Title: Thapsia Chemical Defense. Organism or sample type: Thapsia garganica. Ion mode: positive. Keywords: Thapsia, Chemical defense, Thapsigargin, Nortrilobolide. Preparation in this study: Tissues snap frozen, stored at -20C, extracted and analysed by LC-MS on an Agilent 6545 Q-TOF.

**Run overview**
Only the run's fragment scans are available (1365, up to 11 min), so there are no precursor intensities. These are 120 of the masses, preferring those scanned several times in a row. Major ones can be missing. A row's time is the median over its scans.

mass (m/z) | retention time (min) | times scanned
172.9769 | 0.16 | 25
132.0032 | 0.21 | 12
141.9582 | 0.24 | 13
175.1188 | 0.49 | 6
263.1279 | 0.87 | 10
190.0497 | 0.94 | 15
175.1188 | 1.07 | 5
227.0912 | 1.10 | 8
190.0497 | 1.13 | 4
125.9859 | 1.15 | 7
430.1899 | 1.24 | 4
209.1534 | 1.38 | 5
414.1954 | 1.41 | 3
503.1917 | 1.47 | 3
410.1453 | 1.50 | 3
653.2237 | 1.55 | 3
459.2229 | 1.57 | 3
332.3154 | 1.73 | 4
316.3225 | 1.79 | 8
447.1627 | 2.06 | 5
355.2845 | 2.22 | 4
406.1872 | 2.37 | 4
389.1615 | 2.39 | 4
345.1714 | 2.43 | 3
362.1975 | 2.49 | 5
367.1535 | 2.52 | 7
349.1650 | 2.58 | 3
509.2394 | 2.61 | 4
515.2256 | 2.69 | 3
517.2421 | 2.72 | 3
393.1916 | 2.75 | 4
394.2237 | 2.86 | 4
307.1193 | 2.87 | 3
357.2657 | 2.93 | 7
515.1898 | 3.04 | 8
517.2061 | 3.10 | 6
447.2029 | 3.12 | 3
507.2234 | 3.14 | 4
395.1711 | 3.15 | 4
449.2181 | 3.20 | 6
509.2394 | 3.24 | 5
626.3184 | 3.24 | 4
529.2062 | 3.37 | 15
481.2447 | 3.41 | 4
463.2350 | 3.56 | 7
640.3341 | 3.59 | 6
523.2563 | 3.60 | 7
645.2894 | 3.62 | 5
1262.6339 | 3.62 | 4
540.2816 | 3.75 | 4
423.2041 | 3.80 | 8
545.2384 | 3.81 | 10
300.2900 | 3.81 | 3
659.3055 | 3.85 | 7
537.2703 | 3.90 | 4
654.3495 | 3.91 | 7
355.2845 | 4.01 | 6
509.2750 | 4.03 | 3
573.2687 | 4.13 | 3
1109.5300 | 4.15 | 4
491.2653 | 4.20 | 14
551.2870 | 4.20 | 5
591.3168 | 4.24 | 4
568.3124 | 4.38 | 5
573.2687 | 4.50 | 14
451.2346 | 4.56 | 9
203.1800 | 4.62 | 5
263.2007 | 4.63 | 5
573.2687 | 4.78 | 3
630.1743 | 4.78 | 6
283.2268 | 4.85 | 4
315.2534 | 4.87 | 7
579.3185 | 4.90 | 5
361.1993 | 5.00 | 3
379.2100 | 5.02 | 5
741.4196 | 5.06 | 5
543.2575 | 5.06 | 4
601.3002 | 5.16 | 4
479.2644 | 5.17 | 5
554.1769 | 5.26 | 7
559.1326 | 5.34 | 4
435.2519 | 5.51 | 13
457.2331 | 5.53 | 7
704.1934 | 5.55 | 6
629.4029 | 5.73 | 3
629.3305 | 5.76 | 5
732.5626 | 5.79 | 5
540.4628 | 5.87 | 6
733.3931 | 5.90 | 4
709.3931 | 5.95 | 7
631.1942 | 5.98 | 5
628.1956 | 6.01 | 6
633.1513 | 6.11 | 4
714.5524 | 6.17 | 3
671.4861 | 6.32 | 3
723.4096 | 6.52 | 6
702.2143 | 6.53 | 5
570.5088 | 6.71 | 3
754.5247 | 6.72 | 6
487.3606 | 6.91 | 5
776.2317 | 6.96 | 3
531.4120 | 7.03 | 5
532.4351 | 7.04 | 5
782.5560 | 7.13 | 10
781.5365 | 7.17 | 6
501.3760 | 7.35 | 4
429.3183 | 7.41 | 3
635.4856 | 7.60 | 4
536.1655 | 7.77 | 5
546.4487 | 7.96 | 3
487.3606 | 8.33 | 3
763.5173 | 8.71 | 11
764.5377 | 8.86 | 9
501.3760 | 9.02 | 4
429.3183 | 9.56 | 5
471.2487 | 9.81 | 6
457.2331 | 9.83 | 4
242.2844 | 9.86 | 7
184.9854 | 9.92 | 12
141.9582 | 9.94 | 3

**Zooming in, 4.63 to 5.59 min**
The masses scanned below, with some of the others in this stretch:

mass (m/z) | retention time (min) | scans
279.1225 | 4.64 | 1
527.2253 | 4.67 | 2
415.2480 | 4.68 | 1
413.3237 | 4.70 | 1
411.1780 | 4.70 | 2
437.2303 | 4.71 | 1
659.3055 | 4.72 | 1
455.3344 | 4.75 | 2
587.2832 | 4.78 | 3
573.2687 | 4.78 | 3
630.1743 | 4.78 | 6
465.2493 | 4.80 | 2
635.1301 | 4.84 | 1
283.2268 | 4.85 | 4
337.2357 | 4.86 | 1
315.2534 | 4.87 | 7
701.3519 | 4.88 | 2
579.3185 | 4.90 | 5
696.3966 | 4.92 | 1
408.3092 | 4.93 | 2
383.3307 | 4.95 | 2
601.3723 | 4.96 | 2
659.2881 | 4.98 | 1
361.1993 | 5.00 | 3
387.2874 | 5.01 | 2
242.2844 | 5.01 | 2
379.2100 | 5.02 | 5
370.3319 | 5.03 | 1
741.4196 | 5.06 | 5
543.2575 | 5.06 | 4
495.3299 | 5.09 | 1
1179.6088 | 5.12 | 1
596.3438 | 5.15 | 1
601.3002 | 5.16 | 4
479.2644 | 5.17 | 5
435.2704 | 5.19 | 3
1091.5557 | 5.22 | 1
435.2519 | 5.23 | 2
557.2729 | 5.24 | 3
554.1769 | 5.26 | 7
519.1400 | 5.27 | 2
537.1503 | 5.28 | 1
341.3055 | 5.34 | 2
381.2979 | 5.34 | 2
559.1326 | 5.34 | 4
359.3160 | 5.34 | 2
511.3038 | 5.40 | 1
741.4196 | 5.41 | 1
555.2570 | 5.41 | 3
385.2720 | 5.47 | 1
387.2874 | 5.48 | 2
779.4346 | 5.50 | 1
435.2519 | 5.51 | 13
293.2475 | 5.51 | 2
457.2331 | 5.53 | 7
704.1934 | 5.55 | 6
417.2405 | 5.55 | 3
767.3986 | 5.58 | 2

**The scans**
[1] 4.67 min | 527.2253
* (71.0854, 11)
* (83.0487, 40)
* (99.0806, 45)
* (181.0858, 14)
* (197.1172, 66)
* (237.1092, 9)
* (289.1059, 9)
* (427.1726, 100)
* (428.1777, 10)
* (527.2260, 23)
Ion formula probably C27H36NaO9+.
Peak formulas, by exact mass:
- 71.0854 C5H11+
- 83.0487 C5H7O+
- 99.0806 C6H11O+
- 181.0858 C10H13O3+
- 197.1172 C11H17O3+
- 237.1092 C11H18NaO4+
- 289.1059 C16H17O5+
- 527.2260 C27H36NaO9+ (precursor)
Ranked candidates for C27H36O9 [M+Na]+:
- CC=C(C)C(=O)OC1OC2CC3C(C)(CCC4CCOC4=O)C(C)C(=O)C(OC(C)=O)C13C1(CO1)C2 0.14
- other 0.86

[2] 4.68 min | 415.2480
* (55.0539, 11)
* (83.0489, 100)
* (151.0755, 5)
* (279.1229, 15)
Ion formula C25H35O5+; adduct and structure open.
Peak formulas, by exact mass:
- 55.0539 C4H7+
- 83.0489 C5H7O+
- 151.0755 C9H11O2+
- 279.1229 C15H19O5+

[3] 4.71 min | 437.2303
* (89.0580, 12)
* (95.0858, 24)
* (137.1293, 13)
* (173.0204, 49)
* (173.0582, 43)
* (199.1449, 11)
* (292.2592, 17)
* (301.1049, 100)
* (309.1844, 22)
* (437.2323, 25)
Ion formula probably C25H34NaO5+.
Peak formulas, by exact mass:
- 95.0858 C7H11+
- 173.0204 C8H6NaO3+
- 309.1844 C21H25O2+
- 437.2323 C25H34NaO5+ (precursor)

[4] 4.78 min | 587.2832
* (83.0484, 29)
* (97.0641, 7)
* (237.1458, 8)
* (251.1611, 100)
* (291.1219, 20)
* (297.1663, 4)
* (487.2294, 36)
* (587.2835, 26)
Likely formula C30H44O10 ([M+Na]+, ion C30H44NaO10+). Class: Benzodioxoles.
Peak formulas, by exact mass:
- 83.0484 C5H7O+
- 97.0641 C6H9O+
- 237.1458 C12H22NaO3+
- 251.1611 C13H24NaO3+
- 291.1219 C16H19O5+
- 297.1663 C14H26NaO5+
- 587.2835 C30H44NaO10+ (precursor)

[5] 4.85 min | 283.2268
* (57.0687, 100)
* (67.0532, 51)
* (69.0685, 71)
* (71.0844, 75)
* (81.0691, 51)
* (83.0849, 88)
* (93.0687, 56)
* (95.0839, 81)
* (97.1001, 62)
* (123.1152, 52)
Ion formula probably C17H31O3+. A better scan would help confirm this.
Peak formulas, by exact mass:
- 67.0532 C5H7+
- 71.0844 C5H11+
- 81.0691 C6H9+
- 83.0849 C6H11+
- 93.0687 C7H9+
- 97.1001 C7H13+

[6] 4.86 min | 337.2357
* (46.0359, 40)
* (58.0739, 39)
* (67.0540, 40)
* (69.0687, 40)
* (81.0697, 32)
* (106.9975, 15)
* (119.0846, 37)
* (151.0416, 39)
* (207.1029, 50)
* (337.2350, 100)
Ion formula probably C18H34NaO4+. A better scan would help confirm this.

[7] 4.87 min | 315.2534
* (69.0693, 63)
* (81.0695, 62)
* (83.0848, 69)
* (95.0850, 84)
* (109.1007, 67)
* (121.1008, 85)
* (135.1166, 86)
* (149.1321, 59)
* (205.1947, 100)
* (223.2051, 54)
Likely formula C18H34O4 ([M+H]+, ion C18H35O4+). Class: Glycerolipids.
Peak formulas, by exact mass:
- 69.0693 C5H9+
- 81.0695 C6H9+
- 83.0848 C6H11+
- 95.0850 C7H11+
- 109.1007 C8H13+
- 121.1008 C9H13+
- 135.1166 C10H15+
- 149.1321 C11H17+
- 205.1947 C15H25+
- 223.2051 C15H27O+

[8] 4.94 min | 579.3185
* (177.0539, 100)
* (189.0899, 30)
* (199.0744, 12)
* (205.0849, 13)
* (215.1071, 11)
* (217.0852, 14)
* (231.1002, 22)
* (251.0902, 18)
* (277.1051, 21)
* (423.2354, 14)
Likely formula C31H46O10 ([M+H]+, ion C31H47O10+). A better scan would help confirm this.
Peak formulas, by exact mass:
- 177.0539 C10H9O3+
- 189.0899 C12H13O2+
- 199.0744 C13H11O2+
- 205.0849 C12H13O3+
- 215.1071 C14H15O2+
- 217.0852 C13H13O3+
- 231.1002 C14H15O3+
- 251.0902 C13H15O5+
- 277.1051 C15H17O5+
- 423.2354 C23H35O7+

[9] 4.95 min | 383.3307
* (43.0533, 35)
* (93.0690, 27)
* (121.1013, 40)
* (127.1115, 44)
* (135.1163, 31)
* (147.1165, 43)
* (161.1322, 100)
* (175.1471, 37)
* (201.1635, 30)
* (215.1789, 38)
Ion formula C27H43O+; adduct and structure open. Class: Steroids and steroid derivatives.
Peak formulas, by exact mass:
- 43.0533 C3H7+
- 93.0690 C7H9+
- 121.1013 C9H13+
- 127.1115 C8H15O+
- 135.1163 C10H15+
- 147.1165 C11H15+
- 161.1322 C12H17+
- 175.1471 C13H19+
- 201.1635 C15H21+
- 215.1789 C16H23+

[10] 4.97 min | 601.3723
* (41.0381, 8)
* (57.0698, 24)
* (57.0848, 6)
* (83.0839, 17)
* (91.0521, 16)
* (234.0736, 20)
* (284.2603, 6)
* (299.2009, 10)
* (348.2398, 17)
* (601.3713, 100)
Low-mass fragments fit 57.0698 C4H9+, 41.0381 C3H5+.

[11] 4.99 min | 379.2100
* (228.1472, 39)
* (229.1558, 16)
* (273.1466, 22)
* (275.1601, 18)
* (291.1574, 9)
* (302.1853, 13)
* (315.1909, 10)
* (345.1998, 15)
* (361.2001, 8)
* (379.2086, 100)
Likely formula C19H32O6 ([M+Na]+, ion C19H32NaO6+).
Peak formulas, by exact mass:
- 228.1472 C14H21NaO+•
- 229.1558 C14H22NaO+
- 275.1601 C15H24NaO3+
- 291.1574 C17H23O4+
- 302.1853 C17H27NaO3+•
- 315.1909 C18H28NaO3+
- 379.2086 C19H32NaO6+ (precursor)

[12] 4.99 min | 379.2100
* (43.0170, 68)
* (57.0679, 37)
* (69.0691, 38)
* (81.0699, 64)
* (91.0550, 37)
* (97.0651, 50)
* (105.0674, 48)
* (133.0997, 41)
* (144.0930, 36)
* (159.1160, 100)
Ion formula probably C19H32NaO6+.
Peak formulas, by exact mass:
- 43.0170 C2H3O+
- 69.0691 C5H9+
- 81.0699 C6H9+
- 97.0651 C6H9O+
- 144.0930 C11H12+•
- 159.1160 C12H15+

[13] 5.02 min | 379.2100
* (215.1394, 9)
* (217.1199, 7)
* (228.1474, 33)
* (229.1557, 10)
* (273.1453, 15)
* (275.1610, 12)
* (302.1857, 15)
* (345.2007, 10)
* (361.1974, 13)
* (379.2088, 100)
Likely formula C19H32O6 ([M+Na]+, ion C19H32NaO6+).
Peak formulas, by exact mass:
- 215.1394 C13H20NaO+
- 217.1199 C12H18NaO2+
- 228.1474 C14H21NaO+•
- 229.1557 C14H22NaO+
- 273.1453 C15H22NaO3+
- 275.1610 C15H24NaO3+
- 361.1974 C19H30NaO5+
- 379.2088 C19H32NaO6+ (precursor)

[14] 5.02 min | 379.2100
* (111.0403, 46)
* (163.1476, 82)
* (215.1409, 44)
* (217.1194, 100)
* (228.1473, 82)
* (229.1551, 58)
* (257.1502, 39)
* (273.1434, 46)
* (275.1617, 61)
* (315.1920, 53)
Likely formula C19H32O6 ([M+Na]+, ion C19H32NaO6+).
Peak formulas, by exact mass:
- 163.1476 C12H19+
- 215.1409 C13H20NaO+
- 217.1194 C12H18NaO2+
- 228.1473 C14H21NaO+•
- 229.1551 C14H22NaO+
- 257.1502 C15H22NaO2+
- 275.1617 C15H24NaO3+
- 315.1920 C18H28NaO3+

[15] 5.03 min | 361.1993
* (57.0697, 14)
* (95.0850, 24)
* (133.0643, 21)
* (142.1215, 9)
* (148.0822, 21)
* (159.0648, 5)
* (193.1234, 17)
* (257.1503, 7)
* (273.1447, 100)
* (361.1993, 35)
Ion formula probably C19H30NaO5+.
Peak formulas, by exact mass:
- 57.0697 C4H9+
- 95.0850 C7H11+
- 133.0643 C9H9O+
- 159.0648 C7H11O4+
- 257.1503 C15H22NaO2+
- 273.1447 C15H22NaO3+
- 361.1993 C19H30NaO5+ (precursor)

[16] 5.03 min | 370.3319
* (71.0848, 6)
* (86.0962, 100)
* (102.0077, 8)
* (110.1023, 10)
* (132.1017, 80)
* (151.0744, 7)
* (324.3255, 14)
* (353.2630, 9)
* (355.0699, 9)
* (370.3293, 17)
Likely formula C22H43NO3 ([M+H]+, ion C22H44NO3+). Class: Carboxylic acids and derivatives.
Peak formulas, by exact mass:
- 71.0848 C5H11+
- 86.0962 C5H12N+
- 132.1017 C6H14NO2+
- 151.0744 C9H11O2+
- 324.3255 C21H42NO+
- 370.3293 C22H44NO3+ (precursor)
Ranked candidates for C22H43NO3 [M+H]+:
- Leu-C16:0, CCCCCCCCCCCCCCCC(=O)NC(CC(C)C)C(=O)O 0.39
- N-Palmitoyl isoleucine, CCCCCCCCCCCCCCCC(=O)NC(C(=O)O)C(C)CC 0.15
- other 0.46

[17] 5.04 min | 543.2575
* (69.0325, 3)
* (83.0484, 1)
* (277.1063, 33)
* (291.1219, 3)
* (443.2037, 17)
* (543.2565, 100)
Likely formula C28H40O9 ([M+Na]+, ion C28H40NaO9+).
Peak formulas, by exact mass:
- 69.0325 C4H5O+
- 83.0484 C5H7O+
- 277.1063 C15H17O5+
- 291.1219 C16H19O5+
- 543.2565 C28H40NaO9+ (precursor)

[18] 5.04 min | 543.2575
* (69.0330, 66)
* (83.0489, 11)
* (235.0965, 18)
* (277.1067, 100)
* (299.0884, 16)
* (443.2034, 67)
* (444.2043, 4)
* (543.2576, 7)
Likely formula C28H40O9 ([M+Na]+, ion C28H40NaO9+).
Peak formulas, by exact mass:
- 69.0330 C4H5O+
- 83.0489 C5H7O+
- 235.0965 C13H15O4+
- 277.1067 C15H17O5+
- 299.0884 C15H16NaO5+
- 543.2576 C28H40NaO9+ (precursor)

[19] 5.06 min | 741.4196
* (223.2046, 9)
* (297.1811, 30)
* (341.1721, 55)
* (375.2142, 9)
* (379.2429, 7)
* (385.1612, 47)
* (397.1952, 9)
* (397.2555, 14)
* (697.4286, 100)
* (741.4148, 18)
Ion formula probably C40H62NaO11+. A better scan would help confirm this.
Peak formulas, by exact mass:
- 223.2046 C15H27O+
- 297.1811 C18H26NaO2+
- 341.1721 C19H26NaO4+
- 379.2429 C20H36NaO5+
- 385.1612 C20H26NaO6+
- 397.1952 C31H25+
- 397.2555 C20H38NaO6+
- 697.4286 C39H62NaO9+
- 741.4148 C40H62NaO11+ (precursor)

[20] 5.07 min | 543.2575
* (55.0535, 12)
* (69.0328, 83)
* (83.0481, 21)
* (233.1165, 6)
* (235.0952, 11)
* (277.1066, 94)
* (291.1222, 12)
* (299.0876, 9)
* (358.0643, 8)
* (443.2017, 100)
Likely formula C28H40O9 ([M+Na]+, ion C28H40NaO9+).
Peak formulas, by exact mass:
- 55.0535 C4H7+
- 69.0328 C4H5O+
- 83.0481 C5H7O+
- 233.1165 C14H17O3+
- 235.0952 C13H15O4+
- 277.1066 C15H17O5+
- 291.1222 C16H19O5+
- 299.0876 C15H16NaO5+
- 443.2017 C23H32NaO7+

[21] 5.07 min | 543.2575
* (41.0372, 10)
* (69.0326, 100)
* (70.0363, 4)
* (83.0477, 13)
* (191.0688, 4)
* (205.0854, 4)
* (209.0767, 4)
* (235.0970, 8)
Likely formula C28H40O9 ([M+Na]+, ion C28H40NaO9+). A better scan would help confirm this.
Peak formulas, by exact mass:
- 69.0326 C4H5O+
- 191.0688 C11H11O3+
- 205.0854 C12H13O3+
- 235.0970 C13H15O4+

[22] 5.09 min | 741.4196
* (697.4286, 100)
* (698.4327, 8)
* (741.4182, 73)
Ion formula probably C40H62NaO11+. A better scan would help confirm this.
Peak formulas, by exact mass:
- 697.4286 C39H62NaO9+
- 741.4182 C40H62NaO11+ (precursor)

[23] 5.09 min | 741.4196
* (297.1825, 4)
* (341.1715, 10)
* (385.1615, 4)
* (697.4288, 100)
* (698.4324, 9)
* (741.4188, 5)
Ion formula probably C40H62NaO11+. A better scan would help confirm this.
Peak formulas, by exact mass:
- 297.1825 C18H26NaO2+
- 341.1715 C19H26NaO4+
- 385.1615 C20H26NaO6+
- 697.4288 C39H62NaO9+
- 741.4188 C40H62NaO11+ (precursor)

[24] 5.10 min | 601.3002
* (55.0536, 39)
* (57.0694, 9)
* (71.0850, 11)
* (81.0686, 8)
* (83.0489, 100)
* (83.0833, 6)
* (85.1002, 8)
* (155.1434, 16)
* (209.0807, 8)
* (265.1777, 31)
Likely formula C31H46O10 ([M+Na]+, ion C31H46NaO10+).
Peak formulas, by exact mass:
- 55.0536 C4H7+
- 57.0694 C4H9+
- 71.0850 C5H11+
- 83.0489 C5H7O+
- 85.1002 C6H13+
- 155.1434 C10H19O+
- 209.0807 C11H13O4+
- 265.1777 C14H26NaO3+
Ranked candidates for C31H46O10 [M+Na]+:
- CC=C(C)C(=O)OC(c1cc(OC)c2c(c1)OCO2)C(C)OC(=O)C(C)(O)C(C)OC(=O)CCCCCCCCC (in silico) 0.22
- other 0.78

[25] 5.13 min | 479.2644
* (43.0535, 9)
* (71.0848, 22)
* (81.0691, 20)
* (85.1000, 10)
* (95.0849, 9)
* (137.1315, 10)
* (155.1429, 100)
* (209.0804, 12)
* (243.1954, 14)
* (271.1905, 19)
Ion formula probably C26H39O8+.
Peak formulas, by exact mass:
- 43.0535 C3H7+
- 71.0848 C5H11+
- 81.0691 C6H9+
- 85.1000 C6H13+
- 95.0849 C7H11+
- 137.1315 C10H17+
- 155.1429 C10H19O+
- 209.0804 C11H13O4+
- 243.1954 C14H27O3+
- 271.1905 C15H27O4+

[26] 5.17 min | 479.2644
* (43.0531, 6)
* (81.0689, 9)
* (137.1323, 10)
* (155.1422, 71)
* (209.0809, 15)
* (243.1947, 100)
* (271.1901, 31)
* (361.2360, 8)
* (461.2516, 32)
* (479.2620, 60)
Ion formula probably C26H39O8+. A better scan would help confirm this.
Peak formulas, by exact mass:
- 81.0689 C6H9+
- 137.1323 C10H17+
- 155.1422 C10H19O+
- 209.0809 C11H13O4+
- 243.1947 C14H27O3+
- 271.1901 C15H27O4+
- 361.2360 C22H33O4+
- 461.2516 C26H37O7+
- 479.2620 C26H39O8+ (precursor)

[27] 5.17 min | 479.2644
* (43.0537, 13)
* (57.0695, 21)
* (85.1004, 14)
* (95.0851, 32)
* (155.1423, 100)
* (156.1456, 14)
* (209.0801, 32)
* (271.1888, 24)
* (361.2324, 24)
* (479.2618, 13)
Ion formula probably C26H39O8+.
Peak formulas, by exact mass:
- 43.0537 C3H7+
- 57.0695 C4H9+
- 85.1004 C6H13+
- 95.0851 C7H11+
- 155.1423 C10H19O+
- 209.0801 C11H13O4+
- 271.1888 C15H27O4+
- 479.2618 C26H39O8+ (precursor)

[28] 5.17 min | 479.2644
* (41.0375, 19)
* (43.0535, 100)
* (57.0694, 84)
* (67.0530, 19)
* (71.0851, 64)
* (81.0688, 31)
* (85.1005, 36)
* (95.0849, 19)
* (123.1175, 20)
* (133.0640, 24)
Ion formula probably C26H39O8+.
Peak formulas, by exact mass:
- 41.0375 C3H5+
- 43.0535 C3H7+
- 57.0694 C4H9+
- 71.0851 C5H11+
- 81.0688 C6H9+
- 85.1005 C6H13+
- 95.0849 C7H11+
- 123.1175 C9H15+
- 133.0640 C9H9O+

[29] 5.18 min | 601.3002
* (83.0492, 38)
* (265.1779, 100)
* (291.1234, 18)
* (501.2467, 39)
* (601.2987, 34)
Likely formula C31H46O10 ([M+Na]+, ion C31H46NaO10+).
Peak formulas, by exact mass:
- 83.0492 C5H7O+
- 601.2987 C31H46NaO10+ (precursor)
Ranked candidates for C31H46O10 [M+Na]+:
- CC=C(C)C(=O)OC(c1cc(OC)c2c(c1)OCO2)C(C)OC(=O)C(C)(O)C(C)OC(=O)CCCCCCCCC (in silico) 0.22
- other 0.78

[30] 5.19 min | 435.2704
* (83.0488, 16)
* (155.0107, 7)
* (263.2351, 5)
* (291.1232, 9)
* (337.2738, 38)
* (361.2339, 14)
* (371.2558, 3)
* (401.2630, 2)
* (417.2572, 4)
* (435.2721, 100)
Likely formula C23H40O6 ([M+Na]+, ion C23H40NaO6+). A better scan would help confirm this.
Peak formulas, by exact mass:
- 83.0488 C5H7O+
- 337.2738 C21H37O3+
- 361.2339 C20H34NaO4+
- 371.2558 C22H36NaO3+
- 435.2721 C23H40NaO6+ (precursor)

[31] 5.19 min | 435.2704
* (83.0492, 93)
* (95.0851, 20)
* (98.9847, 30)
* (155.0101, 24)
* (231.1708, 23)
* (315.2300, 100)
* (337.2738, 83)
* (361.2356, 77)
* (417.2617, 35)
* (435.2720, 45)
Likely formula C23H40O6 ([M+Na]+, ion C23H40NaO6+).
Peak formulas, by exact mass:
- 83.0492 C5H7O+
- 95.0851 C7H11+
- 231.1708 C14H24NaO+
- 337.2738 C21H37O3+
- 417.2617 C23H38NaO5+
- 435.2720 C23H40NaO6+ (precursor)

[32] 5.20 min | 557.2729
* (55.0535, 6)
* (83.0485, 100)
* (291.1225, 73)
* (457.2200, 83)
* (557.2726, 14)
Likely formula C29H42O9 ([M+Na]+, ion C29H42NaO9+).
Peak formulas, by exact mass:
- 55.0535 C4H7+
- 83.0485 C5H7O+
- 291.1225 C16H19O5+
- 557.2726 C29H42NaO9+ (precursor)

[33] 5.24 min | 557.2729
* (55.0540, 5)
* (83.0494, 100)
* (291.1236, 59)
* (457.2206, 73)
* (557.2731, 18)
Likely formula C29H42O9 ([M+Na]+, ion C29H42NaO9+).
Peak formulas, by exact mass:
- 55.0540 C4H7+
- 83.0494 C5H7O+
- 557.2731 C29H42NaO9+ (precursor)

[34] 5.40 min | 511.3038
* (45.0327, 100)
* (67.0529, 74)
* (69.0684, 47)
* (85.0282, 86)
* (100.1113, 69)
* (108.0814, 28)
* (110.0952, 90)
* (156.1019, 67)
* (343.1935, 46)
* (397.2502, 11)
Low-mass fragments fit 156.1019 C8H14NO2+, 100.1113 C6H14N+, 85.0282 C4H5O2+, 45.0327 C2H5O+.

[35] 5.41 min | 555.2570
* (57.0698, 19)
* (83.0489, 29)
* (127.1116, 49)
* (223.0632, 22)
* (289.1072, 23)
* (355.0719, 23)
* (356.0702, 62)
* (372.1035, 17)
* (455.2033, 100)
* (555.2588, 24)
Low-mass fragments fit 127.1116 C8H15O+, 83.0489 C5H7O+, 57.0698 C4H9+.

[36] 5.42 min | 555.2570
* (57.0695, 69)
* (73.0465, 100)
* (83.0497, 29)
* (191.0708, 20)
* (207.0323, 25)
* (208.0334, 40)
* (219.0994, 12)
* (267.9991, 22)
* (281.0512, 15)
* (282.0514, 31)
Likely formula C29H40O9 ([M+Na]+, ion C29H40NaO9+). A better scan would help confirm this.
Peak formulas, by exact mass:
- 57.0695 C4H9+
- 83.0497 C5H7O+
- 208.0334 C8H9NaO5+•
- 219.0994 C11H16NaO3+
- 282.0514 C16H10O5+•
Ranked candidates for C29H40O9 [M+Na]+:
- CC=C(C)C(=O)OC(c1cc(OC)c2c(c1)OCO2)C(C)OC(=O)C(C)=C(C)OC(=O)CCCCCCC (in silico) 0.17
- other 0.83

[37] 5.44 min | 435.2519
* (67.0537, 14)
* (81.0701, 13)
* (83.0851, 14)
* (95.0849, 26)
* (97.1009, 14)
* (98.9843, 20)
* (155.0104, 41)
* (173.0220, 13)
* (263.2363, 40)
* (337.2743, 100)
Likely formula C21H39O7P ([M+H]+, ion C21H40O7P+). Class: Glycerophospholipids.
Peak formulas, by exact mass:
- 67.0537 C5H7+
- 81.0701 C6H9+
- 83.0851 C6H11+
- 95.0849 C7H11+
- 97.1009 C7H13+
- 98.9843 H4O4P+
- 155.0104 C3H8O5P+
- 263.2363 C18H31O+
- 337.2743 C21H37O3+

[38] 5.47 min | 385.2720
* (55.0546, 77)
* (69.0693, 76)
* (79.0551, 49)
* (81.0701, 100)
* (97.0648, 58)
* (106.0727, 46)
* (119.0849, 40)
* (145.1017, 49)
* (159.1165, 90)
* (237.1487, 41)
Ion formula C25H37O3+; adduct and structure open. A better scan would help confirm this.
Peak formulas, by exact mass:
- 55.0546 C4H7+
- 69.0693 C5H9+
- 81.0701 C6H9+
- 97.0648 C6H9O+
- 119.0849 C9H11+
- 145.1017 C11H13+
- 159.1165 C12H15+
- 237.1487 C14H21O3+

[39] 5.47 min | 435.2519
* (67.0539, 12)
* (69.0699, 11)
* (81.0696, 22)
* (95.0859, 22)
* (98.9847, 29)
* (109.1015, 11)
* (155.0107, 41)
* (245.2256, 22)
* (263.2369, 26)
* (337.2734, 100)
Likely formula C21H39O7P ([M+H]+, ion C21H40O7P+). Class: Glycerophospholipids.
Peak formulas, by exact mass:
- 67.0539 C5H7+
- 69.0699 C5H9+
- 81.0696 C6H9+
- 95.0859 C7H11+
- 98.9847 H4O4P+
- 109.1015 C8H13+
- 155.0107 C3H8O5P+
- 245.2256 C18H29+
- 263.2369 C18H31O+
- 337.2734 C21H37O3+

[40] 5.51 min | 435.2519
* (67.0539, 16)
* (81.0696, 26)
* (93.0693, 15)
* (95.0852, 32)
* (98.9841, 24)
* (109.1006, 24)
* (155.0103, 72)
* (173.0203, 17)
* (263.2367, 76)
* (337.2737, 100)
Likely formula C21H39O7P ([M+H]+, ion C21H40O7P+). Class: Glycerophospholipids.
Peak formulas, by exact mass:
- 67.0539 C5H7+
- 81.0696 C6H9+
- 93.0693 C7H9+
- 95.0852 C7H11+
- 98.9841 H4O4P+
- 109.1006 C8H13+
- 155.0103 C3H8O5P+
- 173.0203 C3H10O6P+
- 263.2367 C18H31O+
- 337.2737 C21H37O3+

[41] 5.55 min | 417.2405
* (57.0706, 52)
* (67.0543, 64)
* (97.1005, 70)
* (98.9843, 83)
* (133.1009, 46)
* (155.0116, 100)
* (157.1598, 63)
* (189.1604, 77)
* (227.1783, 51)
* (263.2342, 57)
Elutes with scan 37, and together they fit one molecule, C21H39O7P, as [M+H]+ there and [M+H-H2O]+ here. So this ion is probably C21H38O6P+.
Peak formulas, by exact mass:
- 57.0706 C4H9+
- 67.0543 C5H7+
- 97.1005 C7H13+
- 98.9843 H4O4P+
- 133.1009 C10H13+
- 227.1783 C17H23+

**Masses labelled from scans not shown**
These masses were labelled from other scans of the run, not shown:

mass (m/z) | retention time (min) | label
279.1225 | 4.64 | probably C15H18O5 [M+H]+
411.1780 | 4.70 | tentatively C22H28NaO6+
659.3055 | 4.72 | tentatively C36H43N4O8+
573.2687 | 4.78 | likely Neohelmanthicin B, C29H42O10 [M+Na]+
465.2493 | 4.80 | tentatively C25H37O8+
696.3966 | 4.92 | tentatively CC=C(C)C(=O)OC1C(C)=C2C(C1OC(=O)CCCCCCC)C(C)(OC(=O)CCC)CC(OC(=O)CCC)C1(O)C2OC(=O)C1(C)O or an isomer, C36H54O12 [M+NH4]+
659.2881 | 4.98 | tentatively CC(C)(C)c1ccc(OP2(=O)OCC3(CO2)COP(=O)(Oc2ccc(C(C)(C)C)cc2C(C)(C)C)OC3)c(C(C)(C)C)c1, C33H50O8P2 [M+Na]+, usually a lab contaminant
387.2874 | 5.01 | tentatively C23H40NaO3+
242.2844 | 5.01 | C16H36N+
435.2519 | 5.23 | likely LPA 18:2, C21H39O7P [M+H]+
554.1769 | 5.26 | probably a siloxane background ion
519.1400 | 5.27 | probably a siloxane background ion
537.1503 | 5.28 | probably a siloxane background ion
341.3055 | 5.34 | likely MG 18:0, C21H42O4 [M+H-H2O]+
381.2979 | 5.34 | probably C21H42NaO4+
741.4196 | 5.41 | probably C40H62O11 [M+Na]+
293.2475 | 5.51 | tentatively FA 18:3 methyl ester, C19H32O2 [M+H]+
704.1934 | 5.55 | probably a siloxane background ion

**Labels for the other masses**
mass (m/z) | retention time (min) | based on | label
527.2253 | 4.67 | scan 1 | tentatively C27H36NaO9+
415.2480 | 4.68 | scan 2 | C25H35O5+
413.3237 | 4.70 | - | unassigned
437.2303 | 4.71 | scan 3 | tentatively C25H34NaO5+
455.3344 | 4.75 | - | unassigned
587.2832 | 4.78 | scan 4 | probably C30H44O10 [M+Na]+
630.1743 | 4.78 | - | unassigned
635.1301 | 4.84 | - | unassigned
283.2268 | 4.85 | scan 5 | tentatively C17H31O3+
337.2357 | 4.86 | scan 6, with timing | probably [M+Na]+ of the molecule that gives 315.2534 (C18H34O4)
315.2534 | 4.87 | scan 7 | probably C18H34O4 [M+H]+
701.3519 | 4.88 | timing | probably [M+Na]+ of the molecule that gives 696.3966 (C36H54O12)
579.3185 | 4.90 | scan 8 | probably C31H46O10 [M+H]+
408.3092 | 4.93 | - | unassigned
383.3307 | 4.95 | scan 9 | C27H43O+
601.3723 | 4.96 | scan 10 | unassigned
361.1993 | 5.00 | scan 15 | tentatively C19H30NaO5+
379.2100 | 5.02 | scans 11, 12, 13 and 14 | probably C19H32O6 [M+Na]+
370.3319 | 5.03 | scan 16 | probably C22H43NO3 [M+H]+
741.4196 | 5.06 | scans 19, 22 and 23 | tentatively C40H62NaO11+
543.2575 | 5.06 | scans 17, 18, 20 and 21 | probably C28H40O9 [M+Na]+
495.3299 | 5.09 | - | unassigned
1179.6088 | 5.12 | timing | probably [2M+Na]+ of the molecule that gives 601.3002 (C31H46O10)
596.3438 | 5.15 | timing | probably [M+NH4]+ of the molecule that gives 601.3002 (C31H46O10)
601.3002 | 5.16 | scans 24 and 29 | probably C31H46O10 [M+Na]+
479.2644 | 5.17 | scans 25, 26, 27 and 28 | tentatively C26H39O8+
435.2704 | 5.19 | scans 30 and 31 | probably C23H40O6 [M+Na]+
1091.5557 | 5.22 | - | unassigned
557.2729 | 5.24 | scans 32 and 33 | probably C29H42O9 [M+Na]+
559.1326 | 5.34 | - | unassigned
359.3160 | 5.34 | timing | probably [M+H]+ of the molecule that gives 341.3055 (likely MG 18:0)
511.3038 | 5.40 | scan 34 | unassigned
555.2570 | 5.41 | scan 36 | probably C29H40O9 [M+Na]+
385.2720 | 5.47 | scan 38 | probably C25H37O3+
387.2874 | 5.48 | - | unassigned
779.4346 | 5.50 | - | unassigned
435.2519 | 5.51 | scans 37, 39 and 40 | probably C21H39O7P [M+H]+
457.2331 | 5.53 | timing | probably [M+Na]+ of the molecule that gives 435.2519 (C21H39O7P)
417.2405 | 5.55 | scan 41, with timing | probably [M+H-H2O]+ of the molecule that gives 435.2519 (C21H39O7P)
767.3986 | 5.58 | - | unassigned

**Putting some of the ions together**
- At 4.87 min, 2 masses probably come from one molecule, C18H34O4: 315.2534 [M+H]+ and 337.2357 [M+Na]+.
- At 4.92 min, 2 masses probably come from one molecule, tentatively CC=C(C)C(=O)OC1C(C)=C2C(C1OC(=O)CCCCCCC)C(C)(OC(=O)CCC)CC(OC(=O)CCC)C1(O)C2OC(=O)C1(C)O or an isomer (C36H54O12): 696.3966 [M+NH4]+ and 701.3519 [M+Na]+.
- At 5.16 min, 3 masses probably come from one molecule, C31H46O10: 601.3002 [M+Na]+, 596.3438 [M+NH4]+ and 1179.6088 [2M+Na]+.
- At 5.34 min, 2 masses probably come from one molecule, likely MG 18:0 (C21H42O4): 341.3055 [M+H-H2O]+ and 359.3160 [M+H]+.
- At 5.51 min, 3 masses probably come from one molecule, C21H39O7P: 435.2519 [M+H]+, 457.2331 [M+Na]+ and 417.2405 [M+H-H2O]+.